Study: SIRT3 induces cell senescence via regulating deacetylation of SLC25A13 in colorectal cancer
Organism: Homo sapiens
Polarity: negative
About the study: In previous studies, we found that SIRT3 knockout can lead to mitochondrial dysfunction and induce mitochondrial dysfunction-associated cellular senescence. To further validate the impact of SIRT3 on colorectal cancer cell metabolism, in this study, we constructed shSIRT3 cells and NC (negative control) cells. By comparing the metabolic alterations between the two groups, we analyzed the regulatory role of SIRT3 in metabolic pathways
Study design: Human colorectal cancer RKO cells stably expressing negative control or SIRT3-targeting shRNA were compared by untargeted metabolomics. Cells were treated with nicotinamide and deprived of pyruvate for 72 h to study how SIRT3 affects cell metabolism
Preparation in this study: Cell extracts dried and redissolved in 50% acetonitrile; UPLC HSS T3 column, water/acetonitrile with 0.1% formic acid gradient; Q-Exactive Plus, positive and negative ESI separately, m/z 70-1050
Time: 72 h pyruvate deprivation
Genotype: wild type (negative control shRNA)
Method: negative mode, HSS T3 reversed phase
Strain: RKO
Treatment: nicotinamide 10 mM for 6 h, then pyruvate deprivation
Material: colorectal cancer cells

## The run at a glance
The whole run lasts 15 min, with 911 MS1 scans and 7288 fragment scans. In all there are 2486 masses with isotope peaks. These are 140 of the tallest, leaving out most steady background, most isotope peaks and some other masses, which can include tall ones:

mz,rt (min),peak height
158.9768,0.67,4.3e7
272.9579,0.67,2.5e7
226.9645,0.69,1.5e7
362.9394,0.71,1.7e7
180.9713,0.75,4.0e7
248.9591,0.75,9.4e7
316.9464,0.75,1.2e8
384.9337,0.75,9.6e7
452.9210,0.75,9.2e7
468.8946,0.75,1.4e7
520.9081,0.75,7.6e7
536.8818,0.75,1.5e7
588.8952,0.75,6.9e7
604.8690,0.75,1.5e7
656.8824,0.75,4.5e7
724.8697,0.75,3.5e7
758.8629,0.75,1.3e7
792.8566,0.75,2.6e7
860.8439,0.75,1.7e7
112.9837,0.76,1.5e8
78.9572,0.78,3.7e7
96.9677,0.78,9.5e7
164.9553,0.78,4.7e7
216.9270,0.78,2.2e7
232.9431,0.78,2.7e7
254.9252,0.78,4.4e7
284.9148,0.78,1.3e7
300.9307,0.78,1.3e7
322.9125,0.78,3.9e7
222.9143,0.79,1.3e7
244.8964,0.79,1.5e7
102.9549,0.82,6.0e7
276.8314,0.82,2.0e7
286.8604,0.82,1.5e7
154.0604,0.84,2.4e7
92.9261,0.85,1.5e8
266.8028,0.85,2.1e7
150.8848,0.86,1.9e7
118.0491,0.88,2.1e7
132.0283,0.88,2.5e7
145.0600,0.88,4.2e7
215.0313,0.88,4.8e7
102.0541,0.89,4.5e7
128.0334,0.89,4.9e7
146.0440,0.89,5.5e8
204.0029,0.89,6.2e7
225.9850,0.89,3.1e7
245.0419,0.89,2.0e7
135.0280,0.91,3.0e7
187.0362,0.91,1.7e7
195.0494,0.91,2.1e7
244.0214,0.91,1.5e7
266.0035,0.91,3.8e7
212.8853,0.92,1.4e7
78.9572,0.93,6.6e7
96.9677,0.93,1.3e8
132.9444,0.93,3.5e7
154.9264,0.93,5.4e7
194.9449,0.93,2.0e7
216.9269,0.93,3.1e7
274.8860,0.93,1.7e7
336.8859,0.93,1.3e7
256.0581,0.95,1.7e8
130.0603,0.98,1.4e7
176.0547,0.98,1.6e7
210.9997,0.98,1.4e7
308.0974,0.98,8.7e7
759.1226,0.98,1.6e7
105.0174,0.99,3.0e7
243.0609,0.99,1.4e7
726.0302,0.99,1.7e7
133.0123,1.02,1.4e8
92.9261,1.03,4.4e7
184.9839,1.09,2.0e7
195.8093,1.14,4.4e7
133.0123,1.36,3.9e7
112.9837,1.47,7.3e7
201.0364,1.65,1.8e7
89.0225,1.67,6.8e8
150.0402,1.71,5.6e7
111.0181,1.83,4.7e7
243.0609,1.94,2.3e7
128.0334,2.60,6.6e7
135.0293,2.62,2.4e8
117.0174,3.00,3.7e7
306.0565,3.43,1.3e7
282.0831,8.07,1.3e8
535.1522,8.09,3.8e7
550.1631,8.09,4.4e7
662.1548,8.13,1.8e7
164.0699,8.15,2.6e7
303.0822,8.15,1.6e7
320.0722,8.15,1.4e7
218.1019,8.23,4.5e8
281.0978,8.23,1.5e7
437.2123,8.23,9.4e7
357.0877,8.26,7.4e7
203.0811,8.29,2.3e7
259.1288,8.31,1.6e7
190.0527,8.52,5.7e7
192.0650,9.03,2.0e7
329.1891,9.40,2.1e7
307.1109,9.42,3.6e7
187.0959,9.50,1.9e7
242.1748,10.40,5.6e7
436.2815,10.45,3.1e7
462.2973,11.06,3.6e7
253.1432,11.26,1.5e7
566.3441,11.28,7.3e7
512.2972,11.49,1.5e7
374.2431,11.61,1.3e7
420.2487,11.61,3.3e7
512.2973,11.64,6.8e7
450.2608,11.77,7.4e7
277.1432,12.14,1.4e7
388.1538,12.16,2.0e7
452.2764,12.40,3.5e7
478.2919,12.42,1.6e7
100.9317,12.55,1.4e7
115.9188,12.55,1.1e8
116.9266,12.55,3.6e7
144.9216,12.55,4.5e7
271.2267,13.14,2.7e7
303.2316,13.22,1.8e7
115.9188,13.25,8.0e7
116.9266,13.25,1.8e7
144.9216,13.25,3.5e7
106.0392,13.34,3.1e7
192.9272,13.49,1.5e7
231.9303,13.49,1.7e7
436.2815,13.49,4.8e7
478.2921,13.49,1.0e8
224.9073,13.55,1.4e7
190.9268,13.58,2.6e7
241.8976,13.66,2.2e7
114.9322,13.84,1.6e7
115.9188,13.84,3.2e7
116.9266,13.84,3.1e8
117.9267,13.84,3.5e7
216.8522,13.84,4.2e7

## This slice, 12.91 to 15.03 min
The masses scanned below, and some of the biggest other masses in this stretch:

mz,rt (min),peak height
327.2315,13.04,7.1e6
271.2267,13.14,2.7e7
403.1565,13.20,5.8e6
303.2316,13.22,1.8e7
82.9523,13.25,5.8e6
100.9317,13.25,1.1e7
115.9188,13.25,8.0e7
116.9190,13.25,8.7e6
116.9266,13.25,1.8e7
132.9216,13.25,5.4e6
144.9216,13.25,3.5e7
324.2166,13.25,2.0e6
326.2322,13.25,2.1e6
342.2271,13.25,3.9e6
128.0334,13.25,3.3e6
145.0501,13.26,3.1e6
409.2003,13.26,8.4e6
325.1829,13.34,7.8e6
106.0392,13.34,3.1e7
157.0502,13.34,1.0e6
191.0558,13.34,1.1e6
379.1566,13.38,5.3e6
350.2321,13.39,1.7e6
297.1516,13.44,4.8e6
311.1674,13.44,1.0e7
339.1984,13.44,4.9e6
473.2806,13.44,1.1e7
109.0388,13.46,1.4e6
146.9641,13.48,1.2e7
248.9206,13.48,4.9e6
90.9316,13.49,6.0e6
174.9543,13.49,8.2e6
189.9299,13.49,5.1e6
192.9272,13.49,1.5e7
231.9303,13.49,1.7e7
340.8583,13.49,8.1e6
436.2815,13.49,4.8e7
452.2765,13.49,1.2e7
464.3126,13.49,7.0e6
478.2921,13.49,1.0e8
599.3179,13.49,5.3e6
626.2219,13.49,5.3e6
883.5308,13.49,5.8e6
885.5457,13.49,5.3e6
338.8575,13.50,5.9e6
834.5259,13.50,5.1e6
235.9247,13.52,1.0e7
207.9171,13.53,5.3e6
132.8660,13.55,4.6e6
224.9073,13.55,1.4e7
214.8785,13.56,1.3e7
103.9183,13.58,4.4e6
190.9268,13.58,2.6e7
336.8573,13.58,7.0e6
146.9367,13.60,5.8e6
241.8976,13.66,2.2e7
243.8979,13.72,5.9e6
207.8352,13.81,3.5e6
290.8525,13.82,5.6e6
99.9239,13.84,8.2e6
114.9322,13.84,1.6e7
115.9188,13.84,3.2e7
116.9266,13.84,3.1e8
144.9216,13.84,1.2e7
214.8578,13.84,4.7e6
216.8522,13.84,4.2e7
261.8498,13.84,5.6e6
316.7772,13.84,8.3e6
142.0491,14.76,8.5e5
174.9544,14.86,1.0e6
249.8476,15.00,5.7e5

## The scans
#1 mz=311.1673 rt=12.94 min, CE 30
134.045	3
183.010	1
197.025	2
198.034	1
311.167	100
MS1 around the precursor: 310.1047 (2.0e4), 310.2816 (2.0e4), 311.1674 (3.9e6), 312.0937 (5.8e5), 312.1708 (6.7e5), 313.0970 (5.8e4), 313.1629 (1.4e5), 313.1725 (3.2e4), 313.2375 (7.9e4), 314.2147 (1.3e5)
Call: The ion is C17H27O3S-. Class: Benzene and substituted derivatives.
Peak assignments: 183.010 = C8H7O3S-; 197.025 = C9H9O3S-; 198.034 = C9H10O3S-•; 311.167 = C17H27O3S- precursor

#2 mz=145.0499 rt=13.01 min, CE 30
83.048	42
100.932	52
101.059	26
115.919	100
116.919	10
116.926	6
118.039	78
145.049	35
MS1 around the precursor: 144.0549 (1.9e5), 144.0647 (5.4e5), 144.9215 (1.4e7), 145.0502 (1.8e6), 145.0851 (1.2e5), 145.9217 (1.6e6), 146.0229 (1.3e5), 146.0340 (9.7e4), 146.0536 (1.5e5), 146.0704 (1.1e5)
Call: The ion is C6H9O4-. Some main peaks are unassigned, so the spectrum may be mixed. The spectrum may be mixed.

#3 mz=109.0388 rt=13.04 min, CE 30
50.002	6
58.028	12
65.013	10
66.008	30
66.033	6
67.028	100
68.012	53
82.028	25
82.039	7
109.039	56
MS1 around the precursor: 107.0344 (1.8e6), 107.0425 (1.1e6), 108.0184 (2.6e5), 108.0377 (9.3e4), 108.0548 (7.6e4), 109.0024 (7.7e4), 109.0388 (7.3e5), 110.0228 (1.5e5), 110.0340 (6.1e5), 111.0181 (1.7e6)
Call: Losses from the precursor: HCN to 82.028, C2H2O to 67.028.

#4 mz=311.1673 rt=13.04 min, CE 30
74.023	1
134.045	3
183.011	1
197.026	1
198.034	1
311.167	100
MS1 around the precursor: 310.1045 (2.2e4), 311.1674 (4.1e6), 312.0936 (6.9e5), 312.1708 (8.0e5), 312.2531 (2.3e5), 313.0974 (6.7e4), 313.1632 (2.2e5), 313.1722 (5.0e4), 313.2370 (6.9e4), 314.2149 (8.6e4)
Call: Ion C17H27O3S-, likely [M-H]- of C17H28O3S; structure open.

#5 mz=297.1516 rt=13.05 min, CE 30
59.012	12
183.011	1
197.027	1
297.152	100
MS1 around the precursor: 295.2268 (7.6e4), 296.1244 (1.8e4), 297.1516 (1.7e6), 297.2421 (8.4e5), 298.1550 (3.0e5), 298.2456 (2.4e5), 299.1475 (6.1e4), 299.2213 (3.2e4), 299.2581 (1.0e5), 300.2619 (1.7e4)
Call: The ion is C16H25O3S-. A better scan would help confirm this.

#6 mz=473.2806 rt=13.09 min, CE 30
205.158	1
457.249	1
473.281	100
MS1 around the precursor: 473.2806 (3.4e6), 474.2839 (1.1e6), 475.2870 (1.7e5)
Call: Ion C28H42O4P-, likely [M-H]- of C28H43O4P; structure open. A better scan would help confirm this.
Candidates for C28H43O4P [M-H]-, with the chance of each: bis(3,5-ditert-butyl-4-hydroxyphenyl)phosphinic acid, CC(C)(C)c1cc(P(=O)(O)c2cc(C(C)(C)C)c(O)c(C(C)(C)C)c2)cc(C(C)(C)C)c1O 0.15; bis(2,4-ditert-butylphenyl) hydrogen phosphate, CC(C)(C)c1ccc(OP(=O)(O)Oc2ccc(C(C)(C)C)cc2C(C)(C)C)c(C(C)(C)C)c1 0.14; CC(C)(C)CC(C)(C)c1ccc(OP(=O)(O)Oc2ccc(C(C)(C)CC(C)(C)C)cc2)cc1 0.05; bis(4-octylphenyl) hydrogen phosphate, CCCCCCCCc1ccc(OP(=O)(O)Oc2ccc(CCCCCCCC)cc2)cc1 0.04; none of these 0.62
Peak assignments: 205.158 = C14H21O-; 457.249 = C27H38O4P- loss of CH4; 473.281 = C28H42O4P- precursor

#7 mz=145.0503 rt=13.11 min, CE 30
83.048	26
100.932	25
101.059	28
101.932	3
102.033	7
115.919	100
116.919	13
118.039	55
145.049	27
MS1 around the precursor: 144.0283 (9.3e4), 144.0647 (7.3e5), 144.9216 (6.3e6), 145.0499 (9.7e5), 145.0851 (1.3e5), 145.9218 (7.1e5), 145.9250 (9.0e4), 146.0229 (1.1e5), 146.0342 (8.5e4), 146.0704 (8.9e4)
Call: The ion is C6H9O4-. Some main peaks are unassigned, so the spectrum may be mixed. The spectrum may be mixed.

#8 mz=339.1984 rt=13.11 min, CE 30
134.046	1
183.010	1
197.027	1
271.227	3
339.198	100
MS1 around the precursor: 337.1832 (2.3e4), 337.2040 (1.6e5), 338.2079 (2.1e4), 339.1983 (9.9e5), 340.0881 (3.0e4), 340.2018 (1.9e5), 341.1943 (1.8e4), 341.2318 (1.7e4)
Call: The ion is C19H31O3S-. A better scan would help confirm this.

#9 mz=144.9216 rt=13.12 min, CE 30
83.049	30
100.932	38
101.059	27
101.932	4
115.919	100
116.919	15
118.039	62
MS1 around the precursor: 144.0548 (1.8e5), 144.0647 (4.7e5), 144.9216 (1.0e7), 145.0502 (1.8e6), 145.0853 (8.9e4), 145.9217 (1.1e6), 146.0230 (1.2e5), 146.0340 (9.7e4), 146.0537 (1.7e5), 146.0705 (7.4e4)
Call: Reads as inorganic or metal-containing ion. A better scan would help confirm this.

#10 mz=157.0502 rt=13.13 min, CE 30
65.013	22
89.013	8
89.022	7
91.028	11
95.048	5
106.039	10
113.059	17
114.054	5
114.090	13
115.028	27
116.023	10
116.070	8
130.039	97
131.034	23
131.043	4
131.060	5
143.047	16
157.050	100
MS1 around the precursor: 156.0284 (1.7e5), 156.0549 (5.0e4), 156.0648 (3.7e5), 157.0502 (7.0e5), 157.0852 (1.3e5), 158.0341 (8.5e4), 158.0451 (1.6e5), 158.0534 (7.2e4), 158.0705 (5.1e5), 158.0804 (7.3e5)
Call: Ion formula probably C7H9O4-. The call may need more than this one scan. Some main peaks are unassigned, so the spectrum may be mixed.

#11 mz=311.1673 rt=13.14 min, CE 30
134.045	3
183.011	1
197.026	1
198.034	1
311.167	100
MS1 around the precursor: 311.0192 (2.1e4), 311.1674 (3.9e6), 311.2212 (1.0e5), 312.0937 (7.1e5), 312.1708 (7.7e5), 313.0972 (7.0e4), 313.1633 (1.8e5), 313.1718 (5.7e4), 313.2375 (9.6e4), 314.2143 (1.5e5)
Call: The ion is C17H27O3S-. Class: Benzene and substituted derivatives.
Peak assignments: 183.011 = C8H7O3S-; 197.026 = C9H9O3S-; 198.034 = C9H10O3S-•; 311.167 = C17H27O3S- precursor

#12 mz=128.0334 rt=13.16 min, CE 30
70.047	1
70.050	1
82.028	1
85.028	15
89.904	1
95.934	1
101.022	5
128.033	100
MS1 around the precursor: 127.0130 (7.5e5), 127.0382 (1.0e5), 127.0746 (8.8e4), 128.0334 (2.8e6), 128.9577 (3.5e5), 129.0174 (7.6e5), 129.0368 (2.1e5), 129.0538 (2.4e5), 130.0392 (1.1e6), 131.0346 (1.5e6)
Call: Losses from the precursor: HCN to 101.022, HNCO to 85.028.

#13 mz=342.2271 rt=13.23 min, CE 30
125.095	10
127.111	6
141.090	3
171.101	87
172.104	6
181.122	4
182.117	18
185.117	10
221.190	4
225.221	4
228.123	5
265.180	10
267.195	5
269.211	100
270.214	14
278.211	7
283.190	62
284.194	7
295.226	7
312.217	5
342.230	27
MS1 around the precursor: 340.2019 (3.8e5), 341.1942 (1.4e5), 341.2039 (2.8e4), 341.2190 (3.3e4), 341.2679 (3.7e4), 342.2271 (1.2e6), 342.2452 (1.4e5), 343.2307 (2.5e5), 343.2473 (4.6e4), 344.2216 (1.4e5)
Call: The ion is C18H32NO5-. Class: Fatty Acyls.
Peak assignments: 125.095 = C8H13O-; 127.111 = C8H15O-; 171.101 = C9H15O3-; 181.122 = C11H17O2-; 182.117 = C10H16NO2-; 185.117 = C10H17O3-; 221.190 = C15H25O-; 228.123 = C11H18NO4-; 265.180 = C16H25O3- loss of C2H7NO2; 267.195 = C16H27O3- loss of C2H5NO2; 269.211 = C16H29O3- loss of C2H3NO2; 278.211 = C17H28NO2- loss of CH2O2 + H2O; 283.190 = C16H27O4- loss of C2H5NO; 342.230 = C18H32NO5- precursor

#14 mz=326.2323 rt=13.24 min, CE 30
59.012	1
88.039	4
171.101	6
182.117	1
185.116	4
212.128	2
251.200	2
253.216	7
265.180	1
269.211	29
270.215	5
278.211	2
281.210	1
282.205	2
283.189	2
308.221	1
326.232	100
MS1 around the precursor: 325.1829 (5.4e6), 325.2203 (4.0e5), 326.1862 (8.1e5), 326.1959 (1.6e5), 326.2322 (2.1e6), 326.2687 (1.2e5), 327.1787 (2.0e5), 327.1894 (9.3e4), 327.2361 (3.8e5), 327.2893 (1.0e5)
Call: Ion formula probably C18H32NO4-.
Peak assignments: 171.101 = C9H15O3-; 185.116 = C10H17O3-; 212.128 = C11H18NO3-; 251.200 = C16H27O2- loss of C2H5NO2; 253.216 = C16H29O2- loss of C2H3NO2; 269.211 = C16H29O3- loss of C2H3NO; 278.211 = C17H28NO2- loss of CH4O2; 281.210 = C17H29O3- loss of CH3NO; 282.205 = C16H28NO3- loss of C2H4O; 283.189 = C16H27O4- loss of C2H5N; 308.221 = C18H30NO3- loss of H2O; 326.232 = C18H32NO4- precursor

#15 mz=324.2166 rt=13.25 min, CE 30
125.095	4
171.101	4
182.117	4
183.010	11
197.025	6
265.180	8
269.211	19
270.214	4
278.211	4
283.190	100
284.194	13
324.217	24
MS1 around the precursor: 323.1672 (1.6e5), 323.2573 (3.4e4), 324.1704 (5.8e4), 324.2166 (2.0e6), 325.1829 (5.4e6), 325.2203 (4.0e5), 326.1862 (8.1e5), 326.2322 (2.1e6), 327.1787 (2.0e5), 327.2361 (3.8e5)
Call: The ion is C18H30NO4-. This ion alone may not settle the call.
Peak assignments: 182.117 = C10H16NO2-; 265.180 = C16H25O3- loss of C2H5NO; 269.211 = C16H29O3- loss of C2HNO; 283.190 = C16H27O4- loss of C2H3N; 324.217 = C18H30NO4- precursor

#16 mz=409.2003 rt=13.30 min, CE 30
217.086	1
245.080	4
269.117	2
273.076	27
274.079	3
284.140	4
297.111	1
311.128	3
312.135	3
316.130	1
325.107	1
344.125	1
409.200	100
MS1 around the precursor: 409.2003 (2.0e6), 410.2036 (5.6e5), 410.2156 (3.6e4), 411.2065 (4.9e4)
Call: Ion C25H29O5-, likely [M-H]- of C25H30O5; structure open.
Candidates for C25H30O5 [M-H]-, with the chance of each: CC(C)=CCC1C(C)=CCC2(C)C(=O)c3c(c(C=O)c(O)c(O)c3C(C)C)C(=O)C12 0.14; Heliocide H4, CC(C)=CCC1C(C)=CCC2C(=O)c3c(C=O)c(O)c(O)c(C(C)C)c3C(=O)C21C 0.09; CC(C)=CCCC1=CCC2(C)C(=O)c3c(c(C=O)c(O)c(O)c3C(C)C)C(=O)C2C1 0.09; CC(C)=CCCC1=CCC2C(=O)c3c(C=O)c(O)c(O)c(C(C)C)c3C(=O)C2(C)C1 0.09; none of these 0.59
Peak assignments: 217.086 = C13H13O3-; 245.080 = C14H13O4-; 269.117 = C17H17O3-; 273.076 = C15H13O5-; 284.140 = C18H20O3-•; 297.111 = C18H17O4-; 312.135 = C19H20O4-•; 409.200 = C25H29O5- precursor

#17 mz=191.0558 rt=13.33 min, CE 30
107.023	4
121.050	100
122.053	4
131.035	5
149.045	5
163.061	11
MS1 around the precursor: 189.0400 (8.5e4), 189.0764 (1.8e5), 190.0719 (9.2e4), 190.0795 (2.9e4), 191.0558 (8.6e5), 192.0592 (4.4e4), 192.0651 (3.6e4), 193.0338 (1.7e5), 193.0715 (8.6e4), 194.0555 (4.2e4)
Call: The ion is C7H11O6-. Class: Fatty Acyls. This ion alone may not settle the call.
Peak assignments: 121.050 = C4H9O4- loss of C3H2O2; 131.035 = C5H7O4- loss of C2H4O2; 149.045 = C5H9O5- loss of C2H2O; 163.061 = C6H11O5- loss of CO

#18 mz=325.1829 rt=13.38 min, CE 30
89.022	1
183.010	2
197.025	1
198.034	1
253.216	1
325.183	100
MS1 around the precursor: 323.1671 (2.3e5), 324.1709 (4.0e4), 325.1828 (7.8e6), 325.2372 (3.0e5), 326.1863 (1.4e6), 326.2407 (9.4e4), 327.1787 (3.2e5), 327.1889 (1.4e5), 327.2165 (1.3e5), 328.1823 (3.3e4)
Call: Ion C18H29O3S-, likely [M-H]- of C18H30O3S; structure open. Class: Benzene and substituted derivatives.
Candidates for C18H30O3S [M-H]-, with the chance of each: Dodecylbenzenesulfonic acid, CCCCCCCCCCCCc1ccc(S(=O)(=O)O)cc1 0.32; 4-dodecan-3-ylbenzenesulfonic acid, CCCCCCCCCC(CC)c1ccc(S(=O)(=O)O)cc1 0.06; 2-dodecylbenzenesulfonic acid, CCCCCCCCCCCCc1ccccc1S(=O)(=O)O 0.03; none of these 0.59
Peak assignments: 183.010 = C8H7O3S-; 197.025 = C9H9O3S-; 198.034 = C9H10O3S-•; 253.216 = C16H29O2- loss of C2OS; 325.183 = C18H29O3S- precursor

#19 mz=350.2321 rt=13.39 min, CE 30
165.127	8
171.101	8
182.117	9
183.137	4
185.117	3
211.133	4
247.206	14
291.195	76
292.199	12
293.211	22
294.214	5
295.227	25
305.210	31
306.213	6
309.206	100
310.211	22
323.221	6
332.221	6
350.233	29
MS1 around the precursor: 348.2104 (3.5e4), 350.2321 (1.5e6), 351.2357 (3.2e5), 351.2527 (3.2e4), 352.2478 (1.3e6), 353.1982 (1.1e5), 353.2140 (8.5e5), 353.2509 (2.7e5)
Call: Ion C20H32NO4-, likely [M-H]- of C20H33NO4; structure open.
Peak assignments: 165.127 = C11H17O-; 171.101 = C9H15O3-; 182.117 = C10H16NO2-; 291.195 = C18H27O3- loss of C2H5NO; 293.211 = C18H29O3- loss of C2H3NO; 295.227 = C18H31O3- loss of C2HNO; 305.210 = C19H29O3- loss of CH3NO; 309.206 = C18H29O4- loss of C2H3N; 323.221 = C19H31O4- loss of HCN; 332.221 = C20H30NO3- loss of H2O; 350.233 = C20H32NO4- precursor

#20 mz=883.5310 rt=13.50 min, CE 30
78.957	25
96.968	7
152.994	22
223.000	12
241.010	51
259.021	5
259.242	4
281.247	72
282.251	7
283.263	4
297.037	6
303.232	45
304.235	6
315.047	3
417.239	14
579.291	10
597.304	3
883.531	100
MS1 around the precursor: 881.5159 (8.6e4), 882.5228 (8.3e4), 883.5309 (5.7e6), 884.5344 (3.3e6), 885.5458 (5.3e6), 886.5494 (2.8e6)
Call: phosphatidylinositol; PI 18:1_20:4; C47H81O13P; [M-H]-.
Peak assignments: 152.994 = C3H6O5P-; 223.000 = C6H8O7P-; 241.010 = C6H10O8P-; 259.021 = C6H12O9P-; 259.242 = C19H31-; 281.247 = C18H33O2-; 283.263 = C18H35O2-; 297.037 = C9H14O9P-; 303.232 = C20H31O2-; 579.291 = C27H48O11P-; 883.531 = C47H80O13P- precursor

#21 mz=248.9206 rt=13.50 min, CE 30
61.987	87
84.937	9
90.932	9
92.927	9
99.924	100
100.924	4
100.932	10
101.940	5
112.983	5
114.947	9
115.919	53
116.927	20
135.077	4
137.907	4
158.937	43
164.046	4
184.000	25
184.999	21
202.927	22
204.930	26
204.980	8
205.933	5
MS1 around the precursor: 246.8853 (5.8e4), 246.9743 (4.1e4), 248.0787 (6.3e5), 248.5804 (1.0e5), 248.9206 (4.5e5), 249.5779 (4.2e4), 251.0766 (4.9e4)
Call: Reads as inorganic or metal-containing ion.

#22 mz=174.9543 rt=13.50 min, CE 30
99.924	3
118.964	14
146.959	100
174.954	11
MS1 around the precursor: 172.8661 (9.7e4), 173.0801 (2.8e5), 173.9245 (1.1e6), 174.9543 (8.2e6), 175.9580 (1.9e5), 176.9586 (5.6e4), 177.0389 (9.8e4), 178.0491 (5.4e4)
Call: Likely calcium adduct ion: CaC3H3O6-.

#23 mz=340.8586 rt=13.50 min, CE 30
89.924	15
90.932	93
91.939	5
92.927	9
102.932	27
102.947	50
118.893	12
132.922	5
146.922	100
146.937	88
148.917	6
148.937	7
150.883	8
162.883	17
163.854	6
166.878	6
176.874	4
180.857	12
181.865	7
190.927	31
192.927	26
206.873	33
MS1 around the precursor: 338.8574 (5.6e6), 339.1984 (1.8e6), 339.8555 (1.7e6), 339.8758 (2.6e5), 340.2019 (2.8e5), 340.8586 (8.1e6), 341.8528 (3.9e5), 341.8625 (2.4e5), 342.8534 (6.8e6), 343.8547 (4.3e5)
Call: Reads as inorganic or metal-containing ion.

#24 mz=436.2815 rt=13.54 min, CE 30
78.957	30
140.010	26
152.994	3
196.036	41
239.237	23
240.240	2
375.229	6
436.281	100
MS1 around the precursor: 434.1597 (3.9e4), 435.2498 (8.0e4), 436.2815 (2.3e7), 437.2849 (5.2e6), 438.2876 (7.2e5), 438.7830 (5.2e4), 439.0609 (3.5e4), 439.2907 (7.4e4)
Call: The ion is C21H43NO6P-. Class: Glycerophospholipids.
Peak assignments: 140.010 = C2H7NO4P-; 152.994 = C3H6O5P-; 196.036 = C5H11NO5P-; 239.237 = C16H31O-; 436.281 = C21H43NO6P- precursor

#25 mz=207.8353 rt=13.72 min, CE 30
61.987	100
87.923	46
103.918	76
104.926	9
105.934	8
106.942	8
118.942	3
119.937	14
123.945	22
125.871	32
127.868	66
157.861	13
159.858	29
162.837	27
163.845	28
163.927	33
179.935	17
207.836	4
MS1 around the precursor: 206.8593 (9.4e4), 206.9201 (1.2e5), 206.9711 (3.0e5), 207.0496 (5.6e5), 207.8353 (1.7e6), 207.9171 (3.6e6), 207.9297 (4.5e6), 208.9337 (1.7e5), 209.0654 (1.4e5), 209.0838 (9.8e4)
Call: Reads as inorganic or metal-containing ion. The spectrum may be mixed.

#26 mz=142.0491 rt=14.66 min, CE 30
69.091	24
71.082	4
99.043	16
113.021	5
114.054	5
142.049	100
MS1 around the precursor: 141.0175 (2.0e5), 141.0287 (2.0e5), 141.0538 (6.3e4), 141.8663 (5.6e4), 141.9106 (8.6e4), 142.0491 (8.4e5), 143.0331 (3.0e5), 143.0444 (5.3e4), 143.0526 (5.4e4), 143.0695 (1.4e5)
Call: Losses from the precursor: CO to 114.054, HNCO to 99.043.

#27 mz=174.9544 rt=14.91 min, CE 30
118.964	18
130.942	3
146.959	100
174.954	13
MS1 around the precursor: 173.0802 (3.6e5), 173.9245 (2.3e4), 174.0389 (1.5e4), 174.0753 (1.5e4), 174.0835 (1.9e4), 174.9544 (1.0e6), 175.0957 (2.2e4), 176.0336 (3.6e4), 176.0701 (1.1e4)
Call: Likely calcium adduct ion: CaC3H3O6-.

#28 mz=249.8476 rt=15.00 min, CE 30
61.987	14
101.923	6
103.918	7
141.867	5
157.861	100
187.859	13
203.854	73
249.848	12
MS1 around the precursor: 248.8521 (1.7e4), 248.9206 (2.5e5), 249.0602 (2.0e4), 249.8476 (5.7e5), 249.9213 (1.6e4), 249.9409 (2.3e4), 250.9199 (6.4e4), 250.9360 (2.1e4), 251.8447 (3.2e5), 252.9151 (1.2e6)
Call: Reads as inorganic or metal-containing ion.

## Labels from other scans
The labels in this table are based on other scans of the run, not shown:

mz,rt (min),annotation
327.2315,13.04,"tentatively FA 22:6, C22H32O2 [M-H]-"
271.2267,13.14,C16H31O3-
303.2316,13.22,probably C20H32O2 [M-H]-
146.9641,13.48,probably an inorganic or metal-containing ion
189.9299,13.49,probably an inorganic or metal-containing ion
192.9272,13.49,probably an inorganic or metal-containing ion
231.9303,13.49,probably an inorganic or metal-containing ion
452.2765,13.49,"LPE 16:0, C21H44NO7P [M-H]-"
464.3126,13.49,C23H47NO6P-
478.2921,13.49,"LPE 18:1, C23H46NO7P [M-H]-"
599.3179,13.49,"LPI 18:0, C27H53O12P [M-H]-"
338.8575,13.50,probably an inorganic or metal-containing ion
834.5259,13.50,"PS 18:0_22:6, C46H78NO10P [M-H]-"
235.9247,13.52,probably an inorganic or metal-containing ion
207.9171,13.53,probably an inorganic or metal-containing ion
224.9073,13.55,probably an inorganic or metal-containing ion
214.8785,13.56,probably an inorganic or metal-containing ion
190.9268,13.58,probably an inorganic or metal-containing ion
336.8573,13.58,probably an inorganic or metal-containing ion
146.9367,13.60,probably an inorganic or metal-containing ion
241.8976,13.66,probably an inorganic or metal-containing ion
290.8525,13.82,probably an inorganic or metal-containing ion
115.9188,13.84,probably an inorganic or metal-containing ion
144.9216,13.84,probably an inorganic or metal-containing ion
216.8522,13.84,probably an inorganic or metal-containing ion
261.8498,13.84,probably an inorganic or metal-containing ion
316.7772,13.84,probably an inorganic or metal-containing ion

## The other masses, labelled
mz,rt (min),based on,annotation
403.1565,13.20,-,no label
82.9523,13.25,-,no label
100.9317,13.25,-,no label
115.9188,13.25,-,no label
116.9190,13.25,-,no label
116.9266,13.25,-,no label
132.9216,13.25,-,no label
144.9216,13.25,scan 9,probably an inorganic or metal-containing ion
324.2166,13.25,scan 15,probably C18H30NO4-
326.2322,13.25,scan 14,tentatively C18H32NO4-
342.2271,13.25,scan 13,C18H32NO5-
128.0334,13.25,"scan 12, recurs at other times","no label (perhaps background, or a peak's tail)"
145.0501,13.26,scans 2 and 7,probably C6H9O4- (the spectrum may be mixed)
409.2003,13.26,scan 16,probably C25H30O5 [M-H]-
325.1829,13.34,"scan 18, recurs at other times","probably C18H30O3S [M-H]- (perhaps background, or a peak's tail)"
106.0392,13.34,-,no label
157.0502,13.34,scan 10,tentatively C7H9O4- (the spectrum may be mixed)
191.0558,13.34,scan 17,probably C7H11O6-
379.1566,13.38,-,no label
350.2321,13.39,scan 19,probably C20H33NO4 [M-H]-
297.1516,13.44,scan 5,probably C16H25O3S-
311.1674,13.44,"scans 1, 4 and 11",probably C17H28O3S [M-H]-
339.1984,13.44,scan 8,probably C19H31O3S-
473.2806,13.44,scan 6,probably C28H43O4P [M-H]-
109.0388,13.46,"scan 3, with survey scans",probably an isotope peak of 106.0392
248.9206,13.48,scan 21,probably an inorganic or metal-containing ion
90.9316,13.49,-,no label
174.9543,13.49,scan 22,probably a calcium adduct ion
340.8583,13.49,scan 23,probably an inorganic or metal-containing ion
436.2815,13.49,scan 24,C21H43NO6P-
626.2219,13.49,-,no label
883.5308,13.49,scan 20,"PI 18:1_20:4, C47H81O13P [M-H]-"
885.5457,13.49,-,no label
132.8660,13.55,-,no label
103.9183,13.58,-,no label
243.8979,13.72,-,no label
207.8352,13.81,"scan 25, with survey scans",probably an isotope peak of 205.8381
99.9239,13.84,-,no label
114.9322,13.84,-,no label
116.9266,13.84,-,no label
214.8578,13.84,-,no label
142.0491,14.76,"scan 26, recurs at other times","no label (perhaps background, or a peak's tail)"
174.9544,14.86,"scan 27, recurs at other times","probably a calcium adduct ion (perhaps background, or a peak's tail)"
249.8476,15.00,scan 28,probably an inorganic or metal-containing ion